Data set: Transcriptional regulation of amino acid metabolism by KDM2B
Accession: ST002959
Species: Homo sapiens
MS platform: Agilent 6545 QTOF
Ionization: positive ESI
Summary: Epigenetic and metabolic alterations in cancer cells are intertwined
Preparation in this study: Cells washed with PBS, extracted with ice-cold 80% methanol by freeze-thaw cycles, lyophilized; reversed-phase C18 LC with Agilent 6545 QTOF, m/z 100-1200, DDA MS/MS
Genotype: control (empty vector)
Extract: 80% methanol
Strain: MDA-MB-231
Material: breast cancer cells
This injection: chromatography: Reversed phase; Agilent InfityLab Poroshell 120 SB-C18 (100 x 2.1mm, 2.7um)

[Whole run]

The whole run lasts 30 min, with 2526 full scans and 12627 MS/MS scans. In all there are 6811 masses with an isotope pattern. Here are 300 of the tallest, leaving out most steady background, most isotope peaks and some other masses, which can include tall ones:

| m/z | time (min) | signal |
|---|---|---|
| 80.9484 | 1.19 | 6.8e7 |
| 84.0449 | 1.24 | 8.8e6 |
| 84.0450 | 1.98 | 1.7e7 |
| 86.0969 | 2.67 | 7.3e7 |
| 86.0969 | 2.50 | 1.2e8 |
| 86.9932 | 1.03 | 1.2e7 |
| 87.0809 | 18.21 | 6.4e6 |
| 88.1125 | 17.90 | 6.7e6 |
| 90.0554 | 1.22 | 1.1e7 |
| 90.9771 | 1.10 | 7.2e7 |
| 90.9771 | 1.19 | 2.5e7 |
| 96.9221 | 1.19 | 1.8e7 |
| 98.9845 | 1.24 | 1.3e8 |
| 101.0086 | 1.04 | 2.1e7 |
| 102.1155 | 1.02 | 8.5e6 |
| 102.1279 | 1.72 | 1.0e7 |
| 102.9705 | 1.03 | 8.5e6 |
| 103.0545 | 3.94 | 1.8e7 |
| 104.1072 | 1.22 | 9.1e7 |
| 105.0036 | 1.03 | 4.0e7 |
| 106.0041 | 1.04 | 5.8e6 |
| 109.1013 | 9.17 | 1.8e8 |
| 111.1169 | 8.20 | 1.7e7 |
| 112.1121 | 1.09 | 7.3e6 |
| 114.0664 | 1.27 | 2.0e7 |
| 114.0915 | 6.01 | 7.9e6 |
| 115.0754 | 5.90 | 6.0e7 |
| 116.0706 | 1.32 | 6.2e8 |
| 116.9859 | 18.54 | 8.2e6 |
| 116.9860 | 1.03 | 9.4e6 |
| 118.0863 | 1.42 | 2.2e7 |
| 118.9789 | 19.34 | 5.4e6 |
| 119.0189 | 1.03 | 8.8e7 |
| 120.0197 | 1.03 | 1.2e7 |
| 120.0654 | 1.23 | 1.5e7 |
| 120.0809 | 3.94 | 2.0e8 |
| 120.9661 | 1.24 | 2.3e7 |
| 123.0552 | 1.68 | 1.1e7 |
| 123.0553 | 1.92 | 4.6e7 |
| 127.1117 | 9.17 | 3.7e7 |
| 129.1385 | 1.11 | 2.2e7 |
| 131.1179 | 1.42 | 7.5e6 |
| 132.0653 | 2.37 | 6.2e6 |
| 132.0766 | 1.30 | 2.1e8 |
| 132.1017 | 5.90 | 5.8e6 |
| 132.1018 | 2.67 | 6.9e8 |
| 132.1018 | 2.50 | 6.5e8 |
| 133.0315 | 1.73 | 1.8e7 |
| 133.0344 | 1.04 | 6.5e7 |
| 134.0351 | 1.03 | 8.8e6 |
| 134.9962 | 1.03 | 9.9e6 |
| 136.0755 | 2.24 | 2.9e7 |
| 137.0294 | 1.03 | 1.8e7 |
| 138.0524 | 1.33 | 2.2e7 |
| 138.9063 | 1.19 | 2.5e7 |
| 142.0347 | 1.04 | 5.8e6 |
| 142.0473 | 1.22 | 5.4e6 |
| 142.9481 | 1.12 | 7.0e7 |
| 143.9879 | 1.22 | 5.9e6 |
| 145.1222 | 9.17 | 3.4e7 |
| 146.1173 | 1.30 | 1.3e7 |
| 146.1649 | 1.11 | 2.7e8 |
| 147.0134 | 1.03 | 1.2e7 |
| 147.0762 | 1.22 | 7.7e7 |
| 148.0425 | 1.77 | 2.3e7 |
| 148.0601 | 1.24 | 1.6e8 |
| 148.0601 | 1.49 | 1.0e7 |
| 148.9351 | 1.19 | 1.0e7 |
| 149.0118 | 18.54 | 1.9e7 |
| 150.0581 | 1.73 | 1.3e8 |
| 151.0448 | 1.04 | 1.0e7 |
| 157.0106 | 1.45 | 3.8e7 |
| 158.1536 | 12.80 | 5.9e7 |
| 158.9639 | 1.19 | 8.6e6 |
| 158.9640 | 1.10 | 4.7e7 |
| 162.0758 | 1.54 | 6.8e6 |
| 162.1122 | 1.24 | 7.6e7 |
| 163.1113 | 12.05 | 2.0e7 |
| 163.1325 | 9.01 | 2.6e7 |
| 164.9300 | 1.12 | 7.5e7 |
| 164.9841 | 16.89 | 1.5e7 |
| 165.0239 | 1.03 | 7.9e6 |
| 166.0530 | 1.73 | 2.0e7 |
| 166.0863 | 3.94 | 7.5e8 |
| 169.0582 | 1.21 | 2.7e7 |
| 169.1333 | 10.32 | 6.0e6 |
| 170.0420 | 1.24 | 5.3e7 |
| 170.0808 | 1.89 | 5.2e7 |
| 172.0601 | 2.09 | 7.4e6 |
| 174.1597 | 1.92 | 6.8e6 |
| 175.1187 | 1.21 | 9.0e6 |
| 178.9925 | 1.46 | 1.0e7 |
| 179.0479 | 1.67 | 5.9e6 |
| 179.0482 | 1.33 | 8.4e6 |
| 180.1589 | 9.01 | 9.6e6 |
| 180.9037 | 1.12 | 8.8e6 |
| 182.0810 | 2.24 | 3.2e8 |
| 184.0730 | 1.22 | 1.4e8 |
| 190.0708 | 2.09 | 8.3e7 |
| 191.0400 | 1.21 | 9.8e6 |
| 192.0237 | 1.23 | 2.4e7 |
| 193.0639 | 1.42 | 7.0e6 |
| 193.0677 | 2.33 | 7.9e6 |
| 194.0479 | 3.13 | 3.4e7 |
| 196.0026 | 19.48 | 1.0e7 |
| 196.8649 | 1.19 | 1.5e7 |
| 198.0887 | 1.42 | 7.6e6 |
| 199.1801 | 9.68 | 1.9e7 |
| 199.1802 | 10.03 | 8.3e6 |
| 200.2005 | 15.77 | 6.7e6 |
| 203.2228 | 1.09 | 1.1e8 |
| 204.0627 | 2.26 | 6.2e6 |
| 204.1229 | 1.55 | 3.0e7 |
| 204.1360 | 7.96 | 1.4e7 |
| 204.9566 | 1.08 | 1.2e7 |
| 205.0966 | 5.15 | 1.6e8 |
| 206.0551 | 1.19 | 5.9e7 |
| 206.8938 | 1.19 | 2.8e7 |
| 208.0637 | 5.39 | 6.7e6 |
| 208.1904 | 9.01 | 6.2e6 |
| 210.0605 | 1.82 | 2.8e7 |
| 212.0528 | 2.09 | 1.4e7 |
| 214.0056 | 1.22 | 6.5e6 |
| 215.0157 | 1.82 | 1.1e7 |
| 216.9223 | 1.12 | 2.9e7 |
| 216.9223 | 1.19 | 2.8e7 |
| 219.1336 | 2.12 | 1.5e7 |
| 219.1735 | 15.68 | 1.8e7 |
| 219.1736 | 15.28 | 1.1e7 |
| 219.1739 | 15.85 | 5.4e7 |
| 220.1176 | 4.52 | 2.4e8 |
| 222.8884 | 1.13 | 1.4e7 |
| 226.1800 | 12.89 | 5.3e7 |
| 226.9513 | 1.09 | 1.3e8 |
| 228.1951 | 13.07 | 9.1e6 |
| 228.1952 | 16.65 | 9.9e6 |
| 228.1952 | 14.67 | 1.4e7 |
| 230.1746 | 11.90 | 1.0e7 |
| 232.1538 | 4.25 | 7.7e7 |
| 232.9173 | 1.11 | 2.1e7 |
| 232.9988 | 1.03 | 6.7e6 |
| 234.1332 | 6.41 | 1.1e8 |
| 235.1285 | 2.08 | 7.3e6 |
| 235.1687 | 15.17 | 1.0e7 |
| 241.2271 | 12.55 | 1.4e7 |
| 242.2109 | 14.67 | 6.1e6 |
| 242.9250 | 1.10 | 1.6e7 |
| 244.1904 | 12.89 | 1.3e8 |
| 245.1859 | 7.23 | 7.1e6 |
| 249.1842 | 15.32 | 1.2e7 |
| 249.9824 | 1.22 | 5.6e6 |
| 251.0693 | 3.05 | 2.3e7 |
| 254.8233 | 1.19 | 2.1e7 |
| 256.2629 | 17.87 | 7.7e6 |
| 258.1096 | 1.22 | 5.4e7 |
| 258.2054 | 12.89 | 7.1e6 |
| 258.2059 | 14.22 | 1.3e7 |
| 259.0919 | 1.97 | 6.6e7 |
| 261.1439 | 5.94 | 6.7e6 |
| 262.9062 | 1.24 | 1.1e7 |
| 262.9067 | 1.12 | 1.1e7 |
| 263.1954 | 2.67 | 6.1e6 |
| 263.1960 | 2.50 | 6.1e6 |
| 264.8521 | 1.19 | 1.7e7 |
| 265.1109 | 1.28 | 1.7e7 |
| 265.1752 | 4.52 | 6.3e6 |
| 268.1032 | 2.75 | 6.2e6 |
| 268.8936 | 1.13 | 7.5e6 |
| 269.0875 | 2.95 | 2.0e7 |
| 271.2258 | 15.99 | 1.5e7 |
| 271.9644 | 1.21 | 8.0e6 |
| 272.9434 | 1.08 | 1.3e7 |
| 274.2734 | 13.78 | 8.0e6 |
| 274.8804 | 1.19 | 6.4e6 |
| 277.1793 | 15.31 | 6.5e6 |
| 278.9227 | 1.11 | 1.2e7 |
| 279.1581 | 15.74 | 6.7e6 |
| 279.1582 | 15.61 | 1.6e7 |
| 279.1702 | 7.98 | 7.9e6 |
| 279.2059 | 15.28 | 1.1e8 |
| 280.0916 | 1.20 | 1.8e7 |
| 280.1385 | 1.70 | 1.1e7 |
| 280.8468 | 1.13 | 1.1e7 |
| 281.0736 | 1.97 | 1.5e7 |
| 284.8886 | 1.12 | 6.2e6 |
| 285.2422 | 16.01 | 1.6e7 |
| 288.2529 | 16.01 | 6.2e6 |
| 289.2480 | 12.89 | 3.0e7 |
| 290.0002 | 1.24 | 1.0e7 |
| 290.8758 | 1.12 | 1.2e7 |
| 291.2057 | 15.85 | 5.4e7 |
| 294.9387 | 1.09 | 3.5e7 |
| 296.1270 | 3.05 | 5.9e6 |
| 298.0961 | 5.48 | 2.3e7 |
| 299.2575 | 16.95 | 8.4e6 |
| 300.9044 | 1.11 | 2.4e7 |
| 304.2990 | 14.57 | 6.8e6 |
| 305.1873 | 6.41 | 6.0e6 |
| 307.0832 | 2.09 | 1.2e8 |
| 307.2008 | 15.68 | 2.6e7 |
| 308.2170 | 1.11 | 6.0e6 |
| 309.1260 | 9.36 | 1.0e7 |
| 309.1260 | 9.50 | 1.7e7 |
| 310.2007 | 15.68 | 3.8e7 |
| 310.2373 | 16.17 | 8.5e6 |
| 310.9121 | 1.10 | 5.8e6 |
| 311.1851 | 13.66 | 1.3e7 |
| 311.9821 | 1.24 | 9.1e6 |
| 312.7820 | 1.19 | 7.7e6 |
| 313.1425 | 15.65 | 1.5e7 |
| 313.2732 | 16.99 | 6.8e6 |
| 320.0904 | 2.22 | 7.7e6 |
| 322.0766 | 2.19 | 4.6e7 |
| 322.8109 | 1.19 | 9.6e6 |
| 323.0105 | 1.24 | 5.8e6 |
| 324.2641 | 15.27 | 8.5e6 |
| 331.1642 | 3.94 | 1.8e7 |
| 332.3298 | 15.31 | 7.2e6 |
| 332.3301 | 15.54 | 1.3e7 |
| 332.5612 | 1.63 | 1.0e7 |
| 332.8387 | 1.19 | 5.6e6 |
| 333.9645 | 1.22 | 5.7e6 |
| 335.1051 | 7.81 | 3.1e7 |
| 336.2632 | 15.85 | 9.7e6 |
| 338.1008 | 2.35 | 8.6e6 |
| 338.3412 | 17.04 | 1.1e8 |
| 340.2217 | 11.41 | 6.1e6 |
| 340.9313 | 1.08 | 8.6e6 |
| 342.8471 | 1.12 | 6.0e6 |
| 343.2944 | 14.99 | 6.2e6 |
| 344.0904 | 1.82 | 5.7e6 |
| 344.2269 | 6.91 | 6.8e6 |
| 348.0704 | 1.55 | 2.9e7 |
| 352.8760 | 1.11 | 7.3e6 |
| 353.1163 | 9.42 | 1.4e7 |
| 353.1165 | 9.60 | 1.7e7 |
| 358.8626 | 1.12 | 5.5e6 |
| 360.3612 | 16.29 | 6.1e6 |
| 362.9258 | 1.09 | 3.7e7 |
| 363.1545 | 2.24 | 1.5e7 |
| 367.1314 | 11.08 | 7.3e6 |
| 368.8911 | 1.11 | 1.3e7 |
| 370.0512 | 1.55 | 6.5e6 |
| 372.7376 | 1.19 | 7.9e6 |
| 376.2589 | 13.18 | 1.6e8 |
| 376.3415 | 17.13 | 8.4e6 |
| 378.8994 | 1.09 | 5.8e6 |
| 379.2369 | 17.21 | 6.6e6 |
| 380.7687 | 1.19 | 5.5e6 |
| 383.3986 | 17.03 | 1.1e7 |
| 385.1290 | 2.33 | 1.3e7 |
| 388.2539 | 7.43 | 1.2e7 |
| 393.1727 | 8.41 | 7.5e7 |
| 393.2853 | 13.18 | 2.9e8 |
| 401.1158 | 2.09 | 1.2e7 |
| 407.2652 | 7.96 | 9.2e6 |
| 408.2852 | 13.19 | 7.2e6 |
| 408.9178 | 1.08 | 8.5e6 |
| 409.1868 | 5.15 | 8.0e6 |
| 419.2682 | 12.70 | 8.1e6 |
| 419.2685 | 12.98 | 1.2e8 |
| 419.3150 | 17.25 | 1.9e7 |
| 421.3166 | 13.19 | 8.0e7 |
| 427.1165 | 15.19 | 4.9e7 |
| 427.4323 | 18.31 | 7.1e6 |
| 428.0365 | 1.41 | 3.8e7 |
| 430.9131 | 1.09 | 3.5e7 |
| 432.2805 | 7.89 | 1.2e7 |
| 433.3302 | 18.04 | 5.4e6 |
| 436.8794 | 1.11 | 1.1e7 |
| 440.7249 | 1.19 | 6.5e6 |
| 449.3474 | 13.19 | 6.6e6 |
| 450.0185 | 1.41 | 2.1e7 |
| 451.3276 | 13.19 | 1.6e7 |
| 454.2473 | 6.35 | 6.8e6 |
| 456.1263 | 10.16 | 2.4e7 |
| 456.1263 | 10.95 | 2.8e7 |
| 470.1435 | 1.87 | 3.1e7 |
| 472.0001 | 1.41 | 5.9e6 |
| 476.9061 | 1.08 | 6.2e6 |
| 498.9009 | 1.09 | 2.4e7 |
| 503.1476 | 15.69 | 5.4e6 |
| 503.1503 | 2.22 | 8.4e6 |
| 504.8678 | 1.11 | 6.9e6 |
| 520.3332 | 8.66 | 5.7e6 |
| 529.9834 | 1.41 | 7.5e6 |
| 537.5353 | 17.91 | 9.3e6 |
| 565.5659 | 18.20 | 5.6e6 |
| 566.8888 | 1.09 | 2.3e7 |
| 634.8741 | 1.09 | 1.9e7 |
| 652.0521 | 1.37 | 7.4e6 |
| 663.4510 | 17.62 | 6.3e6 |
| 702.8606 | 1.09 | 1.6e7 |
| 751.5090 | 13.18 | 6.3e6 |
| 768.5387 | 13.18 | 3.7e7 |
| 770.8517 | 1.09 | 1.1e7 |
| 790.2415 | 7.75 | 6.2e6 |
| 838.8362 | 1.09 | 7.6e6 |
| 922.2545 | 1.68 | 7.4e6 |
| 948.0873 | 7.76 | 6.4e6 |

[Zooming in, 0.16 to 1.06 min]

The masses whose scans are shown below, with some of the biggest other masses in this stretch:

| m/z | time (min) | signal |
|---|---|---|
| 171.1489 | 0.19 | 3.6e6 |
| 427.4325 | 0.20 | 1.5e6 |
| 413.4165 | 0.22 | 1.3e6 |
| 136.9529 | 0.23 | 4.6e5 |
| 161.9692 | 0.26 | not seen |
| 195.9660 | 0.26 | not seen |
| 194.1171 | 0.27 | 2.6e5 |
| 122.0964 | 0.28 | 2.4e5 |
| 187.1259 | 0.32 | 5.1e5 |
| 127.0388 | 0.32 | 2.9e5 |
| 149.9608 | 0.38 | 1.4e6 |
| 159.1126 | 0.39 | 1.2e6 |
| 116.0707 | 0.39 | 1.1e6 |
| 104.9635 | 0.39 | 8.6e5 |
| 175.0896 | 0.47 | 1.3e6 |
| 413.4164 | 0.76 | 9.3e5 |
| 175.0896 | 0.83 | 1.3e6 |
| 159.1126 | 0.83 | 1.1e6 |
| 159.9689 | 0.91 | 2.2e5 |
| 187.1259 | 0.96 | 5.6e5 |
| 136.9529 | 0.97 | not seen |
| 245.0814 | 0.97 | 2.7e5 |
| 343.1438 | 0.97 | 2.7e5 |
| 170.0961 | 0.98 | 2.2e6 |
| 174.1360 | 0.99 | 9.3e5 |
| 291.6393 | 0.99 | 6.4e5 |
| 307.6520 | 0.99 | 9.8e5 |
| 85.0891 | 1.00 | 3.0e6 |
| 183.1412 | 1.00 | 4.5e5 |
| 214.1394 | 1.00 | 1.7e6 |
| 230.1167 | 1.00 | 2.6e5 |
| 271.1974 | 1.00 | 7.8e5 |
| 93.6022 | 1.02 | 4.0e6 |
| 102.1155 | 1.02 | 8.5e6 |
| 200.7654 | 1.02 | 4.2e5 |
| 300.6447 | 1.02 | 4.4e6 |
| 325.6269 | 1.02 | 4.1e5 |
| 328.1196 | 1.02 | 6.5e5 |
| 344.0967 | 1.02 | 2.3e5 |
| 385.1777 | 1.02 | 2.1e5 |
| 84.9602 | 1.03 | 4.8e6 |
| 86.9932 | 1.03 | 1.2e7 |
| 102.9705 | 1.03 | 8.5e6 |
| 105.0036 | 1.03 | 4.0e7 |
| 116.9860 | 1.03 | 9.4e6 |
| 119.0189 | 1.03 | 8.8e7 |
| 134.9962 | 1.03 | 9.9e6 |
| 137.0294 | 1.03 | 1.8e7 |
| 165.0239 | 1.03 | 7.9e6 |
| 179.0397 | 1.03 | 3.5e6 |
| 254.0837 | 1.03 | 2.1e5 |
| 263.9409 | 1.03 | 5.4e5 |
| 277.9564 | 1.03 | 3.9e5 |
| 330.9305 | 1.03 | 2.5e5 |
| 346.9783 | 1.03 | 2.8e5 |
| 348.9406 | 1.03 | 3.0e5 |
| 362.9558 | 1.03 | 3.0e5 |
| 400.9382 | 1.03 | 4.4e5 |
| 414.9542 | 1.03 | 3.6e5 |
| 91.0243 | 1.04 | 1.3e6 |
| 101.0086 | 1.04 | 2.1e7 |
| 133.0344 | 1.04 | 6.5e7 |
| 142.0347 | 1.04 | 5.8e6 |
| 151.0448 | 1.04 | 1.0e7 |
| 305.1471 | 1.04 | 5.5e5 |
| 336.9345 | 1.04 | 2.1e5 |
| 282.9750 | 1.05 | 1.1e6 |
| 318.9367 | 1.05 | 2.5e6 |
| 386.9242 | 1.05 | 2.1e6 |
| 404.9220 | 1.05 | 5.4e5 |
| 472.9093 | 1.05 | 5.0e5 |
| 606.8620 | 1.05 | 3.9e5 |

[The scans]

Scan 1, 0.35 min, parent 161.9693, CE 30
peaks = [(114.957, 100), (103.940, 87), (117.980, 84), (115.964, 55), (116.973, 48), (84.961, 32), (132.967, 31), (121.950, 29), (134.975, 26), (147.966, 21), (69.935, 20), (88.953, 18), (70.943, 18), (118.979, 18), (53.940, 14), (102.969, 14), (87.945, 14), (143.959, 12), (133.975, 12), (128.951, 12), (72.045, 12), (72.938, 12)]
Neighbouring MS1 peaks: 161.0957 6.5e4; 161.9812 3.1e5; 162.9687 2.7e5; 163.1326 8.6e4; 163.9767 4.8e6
Reads as inorganic or metal-containing ion. Estimated probability 0.80.

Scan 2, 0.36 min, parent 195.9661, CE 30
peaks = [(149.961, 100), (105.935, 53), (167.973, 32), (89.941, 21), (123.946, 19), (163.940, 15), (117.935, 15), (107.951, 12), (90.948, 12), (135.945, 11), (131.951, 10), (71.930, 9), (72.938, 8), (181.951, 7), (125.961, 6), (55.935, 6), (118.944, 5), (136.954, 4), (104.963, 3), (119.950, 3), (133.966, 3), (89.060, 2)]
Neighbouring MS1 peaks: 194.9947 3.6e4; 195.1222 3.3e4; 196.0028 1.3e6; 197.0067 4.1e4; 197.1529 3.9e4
Reads as inorganic or metal-containing ion. Estimated probability 0.80.

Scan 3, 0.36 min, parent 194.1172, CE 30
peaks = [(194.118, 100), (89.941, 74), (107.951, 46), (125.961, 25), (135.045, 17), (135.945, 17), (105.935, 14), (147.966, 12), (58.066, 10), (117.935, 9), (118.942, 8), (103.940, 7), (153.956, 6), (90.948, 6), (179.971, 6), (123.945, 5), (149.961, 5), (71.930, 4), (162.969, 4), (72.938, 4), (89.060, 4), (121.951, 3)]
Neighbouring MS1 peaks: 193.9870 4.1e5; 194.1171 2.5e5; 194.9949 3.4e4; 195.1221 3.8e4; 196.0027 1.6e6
Tentative composition C11H16NO2+. Some main peaks are unassigned, so the spectrum may be mixed. The spectrum may be mixed.

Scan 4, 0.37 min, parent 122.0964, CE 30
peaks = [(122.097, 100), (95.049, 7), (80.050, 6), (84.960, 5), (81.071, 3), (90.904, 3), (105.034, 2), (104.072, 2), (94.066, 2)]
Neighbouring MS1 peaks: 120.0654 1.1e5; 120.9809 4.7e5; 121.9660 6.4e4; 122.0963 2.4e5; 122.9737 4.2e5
Ion formula C8H12N+; adduct and structure open. This scan alone may not settle the call.

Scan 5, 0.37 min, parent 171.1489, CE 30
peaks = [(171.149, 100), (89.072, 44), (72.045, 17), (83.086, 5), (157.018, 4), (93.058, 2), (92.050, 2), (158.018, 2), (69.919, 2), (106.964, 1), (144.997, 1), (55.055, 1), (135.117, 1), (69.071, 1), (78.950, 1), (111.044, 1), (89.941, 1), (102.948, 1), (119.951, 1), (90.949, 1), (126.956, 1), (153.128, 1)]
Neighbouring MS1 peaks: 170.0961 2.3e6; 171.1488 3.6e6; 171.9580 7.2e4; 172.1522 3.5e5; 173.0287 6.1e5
[M+H]+ of C9H18N2O; best candidate, uncertain: 3-Cyclohexyl-1,1-dimethylurea, CN(C)C(=O)NC1CCCCC1. Estimated probability 0.65.
Peak assignments: 171.149 = precursor; 92.050 = C6H6N+; 89.072 = C3H9N2O+ loss of C6H10; 83.086 = C6H11+ loss of C3H8N2O; 72.045 = C3H6NO+ loss of C6H13N
Possible structures for C9H18N2O [M+H]+ (probability): 3-Cyclohexyl-1,1-dimethylurea, CN(C)C(=O)NC1CCCCC1 (0.65); something else (0.35)

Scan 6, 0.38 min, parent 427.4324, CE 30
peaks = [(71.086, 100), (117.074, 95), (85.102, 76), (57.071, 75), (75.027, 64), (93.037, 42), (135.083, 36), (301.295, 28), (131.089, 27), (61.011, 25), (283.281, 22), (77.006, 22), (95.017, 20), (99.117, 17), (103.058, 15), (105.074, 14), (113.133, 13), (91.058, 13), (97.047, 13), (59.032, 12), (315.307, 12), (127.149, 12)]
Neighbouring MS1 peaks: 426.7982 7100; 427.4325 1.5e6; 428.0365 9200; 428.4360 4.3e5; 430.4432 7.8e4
Small ions: 127.149 C9H19+, 113.133 C8H17+, 99.117 C7H15+, 85.102 C6H13+, 71.086 C5H11+.

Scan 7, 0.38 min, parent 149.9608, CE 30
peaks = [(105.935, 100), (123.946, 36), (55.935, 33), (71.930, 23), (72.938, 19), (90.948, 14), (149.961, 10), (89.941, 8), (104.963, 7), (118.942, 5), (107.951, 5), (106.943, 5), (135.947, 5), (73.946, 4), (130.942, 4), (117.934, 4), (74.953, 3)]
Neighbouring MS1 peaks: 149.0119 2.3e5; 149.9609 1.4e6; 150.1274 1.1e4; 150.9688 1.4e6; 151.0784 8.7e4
Reads as inorganic or metal-containing ion. Estimated probability 0.80.

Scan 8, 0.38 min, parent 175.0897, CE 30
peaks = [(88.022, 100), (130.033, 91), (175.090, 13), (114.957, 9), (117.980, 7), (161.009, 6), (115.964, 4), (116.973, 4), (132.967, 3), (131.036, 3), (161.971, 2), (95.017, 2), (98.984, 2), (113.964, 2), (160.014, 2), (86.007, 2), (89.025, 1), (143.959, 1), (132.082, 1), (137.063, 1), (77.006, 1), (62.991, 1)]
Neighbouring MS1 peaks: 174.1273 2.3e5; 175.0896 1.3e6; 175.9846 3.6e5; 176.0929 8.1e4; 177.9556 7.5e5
Likely formula C7H14N2OS ([M+H]+, ion C7H15N2OS+). Estimated probability 0.89.
Peak assignments: 175.090 = precursor; 130.033 = C5H8NOS+ loss of C2H7N; 88.022 = C3H6NS+ loss of C4H9NO
Possible structures for C7H14N2OS [M+H]+ (probability): N,N-dimethylmorpholine-4-carbothioamide, CN(C)C(=S)N1CCOCC1 (0.37); something else (0.63)

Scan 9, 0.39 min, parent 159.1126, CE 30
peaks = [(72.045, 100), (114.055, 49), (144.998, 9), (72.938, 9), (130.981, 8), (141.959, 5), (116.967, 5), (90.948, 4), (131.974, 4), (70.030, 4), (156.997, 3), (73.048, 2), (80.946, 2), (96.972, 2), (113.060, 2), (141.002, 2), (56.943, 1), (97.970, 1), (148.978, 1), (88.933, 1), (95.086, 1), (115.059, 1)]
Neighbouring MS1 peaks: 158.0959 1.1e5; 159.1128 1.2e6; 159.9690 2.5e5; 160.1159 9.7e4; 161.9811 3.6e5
Tentatively N,N-dimethylmorpholine-4-carboxamide, CN(C)C(=O)N1CCOCC1 or a related isomer (C7H14N2O2, [M+H]+). Estimated probability 0.51.
Peak assignments: 114.055 = C5H8NO2+ loss of C2H7N; 72.045 = C3H6NO+ loss of C4H9NO
Possible structures for C7H14N2O2 [M+H]+ (probability): N,N-dimethylmorpholine-4-carboxamide, CN(C)C(=O)N1CCOCC1 (0.40); something else (0.60)

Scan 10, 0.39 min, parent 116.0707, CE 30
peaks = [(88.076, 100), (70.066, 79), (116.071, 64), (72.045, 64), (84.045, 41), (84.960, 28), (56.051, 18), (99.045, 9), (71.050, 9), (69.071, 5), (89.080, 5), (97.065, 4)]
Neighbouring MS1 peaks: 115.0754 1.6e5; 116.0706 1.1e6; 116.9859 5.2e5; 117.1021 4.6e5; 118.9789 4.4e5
Likely formula C5H9NO2 ([M+H]+, ion C5H10NO2+). Estimated probability 0.77.
Peak assignments: 116.071 = precursor; 99.045 = C5H7O2+ loss of NH3; 88.076 = C4H10NO+ loss of CO; 84.045 = C4H6NO+ loss of CH4O; 72.045 = C3H6NO+ loss of C2H4O; 71.050 = C4H7O+ loss of CH3NO; 70.066 = C4H8N+ loss of CH2O2; 56.051 = C3H6N+ loss of C2H4O2

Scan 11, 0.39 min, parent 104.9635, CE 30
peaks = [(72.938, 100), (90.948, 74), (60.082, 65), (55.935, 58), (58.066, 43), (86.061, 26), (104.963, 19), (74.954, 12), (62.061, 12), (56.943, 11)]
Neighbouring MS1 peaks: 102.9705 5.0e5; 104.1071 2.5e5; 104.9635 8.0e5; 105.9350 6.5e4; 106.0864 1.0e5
Probably not a sample metabolite as such: iron adduct ion, FeCH5O2+. Estimated probability 0.97.

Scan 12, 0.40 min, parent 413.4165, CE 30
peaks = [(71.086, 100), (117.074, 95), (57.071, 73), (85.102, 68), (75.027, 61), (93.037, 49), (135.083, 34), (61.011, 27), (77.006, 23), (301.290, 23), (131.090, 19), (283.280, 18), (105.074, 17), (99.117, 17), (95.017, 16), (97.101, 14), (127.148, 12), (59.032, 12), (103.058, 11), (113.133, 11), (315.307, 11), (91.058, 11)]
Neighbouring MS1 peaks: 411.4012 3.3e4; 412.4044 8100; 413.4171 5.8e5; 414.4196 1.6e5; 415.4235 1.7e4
Small ions: 113.133 C8H17+, 99.117 C7H15+, 97.101 C7H13+, 85.102 C6H13+, 71.086 C5H11+.

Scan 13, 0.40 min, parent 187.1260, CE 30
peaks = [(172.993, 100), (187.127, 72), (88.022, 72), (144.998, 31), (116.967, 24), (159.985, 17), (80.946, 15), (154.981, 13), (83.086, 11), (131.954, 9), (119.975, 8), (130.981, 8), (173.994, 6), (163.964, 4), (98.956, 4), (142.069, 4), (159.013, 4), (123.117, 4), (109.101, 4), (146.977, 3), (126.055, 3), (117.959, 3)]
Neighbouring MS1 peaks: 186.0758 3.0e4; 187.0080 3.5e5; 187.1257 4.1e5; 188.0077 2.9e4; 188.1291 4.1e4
Likely formula C9H18N2S ([M+H]+, ion C9H19N2S+). Some main peaks are unassigned, so the spectrum may be mixed.

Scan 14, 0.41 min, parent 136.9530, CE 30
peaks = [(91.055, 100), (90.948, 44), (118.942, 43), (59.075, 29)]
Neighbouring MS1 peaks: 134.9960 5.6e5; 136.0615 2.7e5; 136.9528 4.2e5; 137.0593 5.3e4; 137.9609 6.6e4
Probably not a sample metabolite as such: iron adduct ion, FeCH5O4+. This scan alone may not settle the call. Estimated probability 0.93.

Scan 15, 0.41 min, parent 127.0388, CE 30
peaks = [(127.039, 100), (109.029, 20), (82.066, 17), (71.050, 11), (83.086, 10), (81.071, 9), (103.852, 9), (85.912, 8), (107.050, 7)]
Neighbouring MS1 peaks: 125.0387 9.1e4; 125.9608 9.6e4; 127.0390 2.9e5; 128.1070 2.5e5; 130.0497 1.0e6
Tentative composition C6H7O3+.

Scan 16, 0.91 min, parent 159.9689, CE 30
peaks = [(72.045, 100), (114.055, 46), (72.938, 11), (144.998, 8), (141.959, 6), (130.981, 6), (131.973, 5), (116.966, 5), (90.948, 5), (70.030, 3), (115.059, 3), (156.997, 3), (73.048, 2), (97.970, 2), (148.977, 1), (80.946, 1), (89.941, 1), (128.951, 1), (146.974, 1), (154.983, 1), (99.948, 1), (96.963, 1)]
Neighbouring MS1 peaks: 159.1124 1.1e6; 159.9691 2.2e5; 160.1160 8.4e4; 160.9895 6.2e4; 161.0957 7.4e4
Reads as inorganic or metal-containing ion. This scan alone may not settle the call. Estimated probability 0.78.

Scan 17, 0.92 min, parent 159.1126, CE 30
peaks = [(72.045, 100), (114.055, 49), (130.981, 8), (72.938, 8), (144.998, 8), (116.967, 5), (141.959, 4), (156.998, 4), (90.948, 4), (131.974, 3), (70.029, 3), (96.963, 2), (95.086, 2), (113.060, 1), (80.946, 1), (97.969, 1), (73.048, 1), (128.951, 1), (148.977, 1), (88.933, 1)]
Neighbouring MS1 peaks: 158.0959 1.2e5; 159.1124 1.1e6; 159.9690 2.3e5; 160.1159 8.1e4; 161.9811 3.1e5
Tentatively N,N-dimethylmorpholine-4-carboxamide, CN(C)C(=O)N1CCOCC1 or a related isomer (C7H14N2O2, [M+H]+). Estimated probability 0.51.
Peak assignments: 114.055 = C5H8NO2+ loss of C2H7N; 72.045 = C3H6NO+ loss of C4H9NO
Possible structures for C7H14N2O2 [M+H]+ (probability): N,N-dimethylmorpholine-4-carboxamide, CN(C)C(=O)N1CCOCC1 (0.40); something else (0.60)

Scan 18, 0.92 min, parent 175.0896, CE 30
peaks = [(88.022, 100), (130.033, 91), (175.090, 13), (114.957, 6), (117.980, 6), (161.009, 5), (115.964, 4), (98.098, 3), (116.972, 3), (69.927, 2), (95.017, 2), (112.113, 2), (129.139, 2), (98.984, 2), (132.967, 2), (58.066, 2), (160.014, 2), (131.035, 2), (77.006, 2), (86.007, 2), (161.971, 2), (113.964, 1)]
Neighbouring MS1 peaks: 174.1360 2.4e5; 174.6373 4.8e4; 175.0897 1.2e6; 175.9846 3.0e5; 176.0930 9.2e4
Likely formula C7H14N2OS ([M+H]+, ion C7H15N2OS+). Estimated probability 0.89.
Peak assignments: 175.090 = precursor; 130.033 = C5H8NOS+ loss of C2H7N; 88.022 = C3H6NS+ loss of C4H9NO
Possible structures for C7H14N2OS [M+H]+ (probability): N,N-dimethylmorpholine-4-carbothioamide, CN(C)C(=S)N1CCOCC1 (0.37); something else (0.63)

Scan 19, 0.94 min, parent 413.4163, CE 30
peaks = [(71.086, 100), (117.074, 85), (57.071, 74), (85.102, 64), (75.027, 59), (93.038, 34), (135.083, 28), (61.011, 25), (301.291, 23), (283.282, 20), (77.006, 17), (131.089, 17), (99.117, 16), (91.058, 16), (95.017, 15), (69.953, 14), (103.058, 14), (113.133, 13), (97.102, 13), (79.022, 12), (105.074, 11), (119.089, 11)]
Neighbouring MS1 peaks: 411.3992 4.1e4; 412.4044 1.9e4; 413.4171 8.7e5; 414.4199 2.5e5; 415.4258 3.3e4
Small ions: 113.133 C8H17+, 99.117 C7H15+, 97.102 C7H13+, 85.102 C6H13+, 71.086 C5H11+.

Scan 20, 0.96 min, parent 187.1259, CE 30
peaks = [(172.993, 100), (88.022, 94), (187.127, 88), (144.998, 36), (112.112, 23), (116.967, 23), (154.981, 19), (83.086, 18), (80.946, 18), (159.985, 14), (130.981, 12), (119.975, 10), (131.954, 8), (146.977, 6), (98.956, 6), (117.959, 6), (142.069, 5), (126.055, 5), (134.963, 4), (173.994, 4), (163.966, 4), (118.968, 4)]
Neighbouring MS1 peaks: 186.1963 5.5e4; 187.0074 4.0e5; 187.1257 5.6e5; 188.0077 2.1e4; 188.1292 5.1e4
Likely formula C9H18N2S ([M+H]+, ion C9H19N2S+). Some main peaks are unassigned, so the spectrum may be mixed.

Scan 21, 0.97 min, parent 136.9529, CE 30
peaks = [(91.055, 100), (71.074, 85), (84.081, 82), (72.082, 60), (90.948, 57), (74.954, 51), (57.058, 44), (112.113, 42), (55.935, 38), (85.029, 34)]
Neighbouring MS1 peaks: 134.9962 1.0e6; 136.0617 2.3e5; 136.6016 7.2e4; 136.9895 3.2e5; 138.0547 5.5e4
Probably not a sample metabolite as such: iron adduct ion, FeCH5O4+. This scan alone may not settle the call. Estimated probability 0.93.

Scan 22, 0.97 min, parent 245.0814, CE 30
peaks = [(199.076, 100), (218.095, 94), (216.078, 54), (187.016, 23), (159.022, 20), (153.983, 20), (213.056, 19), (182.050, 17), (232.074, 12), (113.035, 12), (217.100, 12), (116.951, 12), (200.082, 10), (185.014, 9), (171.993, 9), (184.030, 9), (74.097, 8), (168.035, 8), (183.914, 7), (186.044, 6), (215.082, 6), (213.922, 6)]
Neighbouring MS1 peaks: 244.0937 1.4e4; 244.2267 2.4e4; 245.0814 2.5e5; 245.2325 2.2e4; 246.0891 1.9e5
Precursor loses CH4O to 213.056, CH2O2 to 199.076. Small ions: 113.035 C4H5N2O2+, 74.097 C4H12N+.

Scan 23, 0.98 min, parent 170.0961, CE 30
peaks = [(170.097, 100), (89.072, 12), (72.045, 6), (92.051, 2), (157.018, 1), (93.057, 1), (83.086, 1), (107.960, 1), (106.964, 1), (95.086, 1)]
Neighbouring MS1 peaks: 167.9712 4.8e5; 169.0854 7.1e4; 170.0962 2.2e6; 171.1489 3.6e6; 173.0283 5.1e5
Ion formula C12H12N+; adduct and structure open.

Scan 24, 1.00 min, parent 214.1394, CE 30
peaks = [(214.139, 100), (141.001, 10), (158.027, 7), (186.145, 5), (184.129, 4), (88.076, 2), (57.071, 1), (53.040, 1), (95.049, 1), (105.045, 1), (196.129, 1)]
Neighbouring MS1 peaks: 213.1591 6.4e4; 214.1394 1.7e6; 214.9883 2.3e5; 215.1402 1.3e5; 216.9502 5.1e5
Precursor loses CO to 186.145, CH2O to 184.129.

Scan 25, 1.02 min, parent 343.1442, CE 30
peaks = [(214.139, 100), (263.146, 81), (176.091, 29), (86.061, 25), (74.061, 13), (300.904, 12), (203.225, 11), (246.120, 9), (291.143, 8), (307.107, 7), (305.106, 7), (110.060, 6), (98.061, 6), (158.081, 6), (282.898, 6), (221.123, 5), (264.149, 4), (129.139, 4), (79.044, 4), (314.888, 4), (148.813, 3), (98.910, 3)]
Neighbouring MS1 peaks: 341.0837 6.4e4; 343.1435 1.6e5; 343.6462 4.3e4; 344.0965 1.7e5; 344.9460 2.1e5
Small ions: 158.081 C7H12NO3+, 98.061 C5H8NO+, 86.061 C4H8NO+, 74.061 C3H8NO+.

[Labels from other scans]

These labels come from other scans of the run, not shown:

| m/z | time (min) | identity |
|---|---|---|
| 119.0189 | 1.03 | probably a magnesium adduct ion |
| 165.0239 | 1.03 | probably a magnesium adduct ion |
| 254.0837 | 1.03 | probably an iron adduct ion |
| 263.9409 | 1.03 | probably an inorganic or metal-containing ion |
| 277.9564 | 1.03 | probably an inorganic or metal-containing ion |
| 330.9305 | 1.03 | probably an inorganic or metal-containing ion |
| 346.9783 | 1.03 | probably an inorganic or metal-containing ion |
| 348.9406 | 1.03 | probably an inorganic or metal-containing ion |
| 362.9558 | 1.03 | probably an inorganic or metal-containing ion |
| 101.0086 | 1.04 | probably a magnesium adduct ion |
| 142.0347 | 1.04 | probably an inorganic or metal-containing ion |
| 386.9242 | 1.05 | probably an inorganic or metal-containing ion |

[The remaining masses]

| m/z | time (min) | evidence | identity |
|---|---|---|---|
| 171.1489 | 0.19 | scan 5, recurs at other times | tentatively 3-Cyclohexyl-1,1-dimethylurea, C9H18N2O [M+H]+ (perhaps background, or a peak's tail) |
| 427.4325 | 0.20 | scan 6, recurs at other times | not assigned (perhaps background, or a peak's tail) |
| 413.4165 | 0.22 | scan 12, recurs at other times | not assigned (perhaps background, or a peak's tail) |
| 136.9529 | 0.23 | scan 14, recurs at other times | probably an iron adduct ion (perhaps background, or a peak's tail) |
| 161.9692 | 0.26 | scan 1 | probably an inorganic or metal-containing ion (not in the survey scan, so doubtful) |
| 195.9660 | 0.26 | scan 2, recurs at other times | probably an inorganic or metal-containing ion (not in the survey scan, so doubtful) (perhaps background, or a peak's tail) |
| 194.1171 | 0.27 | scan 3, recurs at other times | tentatively C11H16NO2+ (the spectrum may be mixed) (perhaps background, or a peak's tail) |
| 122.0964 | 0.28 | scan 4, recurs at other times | probably C8H12N+ (perhaps background, or a peak's tail) |
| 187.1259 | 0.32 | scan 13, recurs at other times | probably C9H18N2S [M+H]+ (the spectrum may be mixed) (perhaps background, or a peak's tail) |
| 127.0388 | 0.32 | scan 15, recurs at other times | tentatively C6H7O3+ (perhaps background, or a peak's tail) |
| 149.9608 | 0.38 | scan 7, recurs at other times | probably an inorganic or metal-containing ion (perhaps background, or a peak's tail) |
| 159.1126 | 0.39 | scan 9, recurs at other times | tentatively N,N-dimethylmorpholine-4-carboxamide or an isomer, C7H14N2O2 [M+H]+ (perhaps background, or a peak's tail) |
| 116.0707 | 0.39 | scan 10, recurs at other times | probably C5H9NO2 [M+H]+ (perhaps background, or a peak's tail) |
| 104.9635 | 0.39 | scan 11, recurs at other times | probably an iron adduct ion (perhaps background, or a peak's tail) |
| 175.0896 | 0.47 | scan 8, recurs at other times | probably C7H14N2OS [M+H]+ (perhaps background, or a peak's tail) |
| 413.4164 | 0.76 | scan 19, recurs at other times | not assigned (perhaps background, or a peak's tail) |
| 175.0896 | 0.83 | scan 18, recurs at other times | probably C7H14N2OS [M+H]+ (perhaps background, or a peak's tail) |
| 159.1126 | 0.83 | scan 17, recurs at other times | tentatively N,N-dimethylmorpholine-4-carboxamide or an isomer, C7H14N2O2 [M+H]+ (perhaps background, or a peak's tail) |
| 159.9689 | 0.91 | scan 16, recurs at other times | probably an inorganic or metal-containing ion (perhaps background, or a peak's tail) |
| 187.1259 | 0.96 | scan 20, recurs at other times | probably C9H18N2S [M+H]+ (the spectrum may be mixed) (perhaps background, or a peak's tail) |
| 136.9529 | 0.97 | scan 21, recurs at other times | probably an iron adduct ion (not in the survey scan, so doubtful) (perhaps background, or a peak's tail) |
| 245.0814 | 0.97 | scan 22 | not assigned |
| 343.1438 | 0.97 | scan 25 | not assigned |
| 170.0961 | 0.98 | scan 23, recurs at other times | probably C12H12N+ (perhaps background, or a peak's tail) |
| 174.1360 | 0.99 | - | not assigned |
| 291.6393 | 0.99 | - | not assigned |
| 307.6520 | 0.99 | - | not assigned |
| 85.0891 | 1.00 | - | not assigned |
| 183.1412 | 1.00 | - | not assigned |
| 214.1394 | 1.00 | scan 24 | not assigned |
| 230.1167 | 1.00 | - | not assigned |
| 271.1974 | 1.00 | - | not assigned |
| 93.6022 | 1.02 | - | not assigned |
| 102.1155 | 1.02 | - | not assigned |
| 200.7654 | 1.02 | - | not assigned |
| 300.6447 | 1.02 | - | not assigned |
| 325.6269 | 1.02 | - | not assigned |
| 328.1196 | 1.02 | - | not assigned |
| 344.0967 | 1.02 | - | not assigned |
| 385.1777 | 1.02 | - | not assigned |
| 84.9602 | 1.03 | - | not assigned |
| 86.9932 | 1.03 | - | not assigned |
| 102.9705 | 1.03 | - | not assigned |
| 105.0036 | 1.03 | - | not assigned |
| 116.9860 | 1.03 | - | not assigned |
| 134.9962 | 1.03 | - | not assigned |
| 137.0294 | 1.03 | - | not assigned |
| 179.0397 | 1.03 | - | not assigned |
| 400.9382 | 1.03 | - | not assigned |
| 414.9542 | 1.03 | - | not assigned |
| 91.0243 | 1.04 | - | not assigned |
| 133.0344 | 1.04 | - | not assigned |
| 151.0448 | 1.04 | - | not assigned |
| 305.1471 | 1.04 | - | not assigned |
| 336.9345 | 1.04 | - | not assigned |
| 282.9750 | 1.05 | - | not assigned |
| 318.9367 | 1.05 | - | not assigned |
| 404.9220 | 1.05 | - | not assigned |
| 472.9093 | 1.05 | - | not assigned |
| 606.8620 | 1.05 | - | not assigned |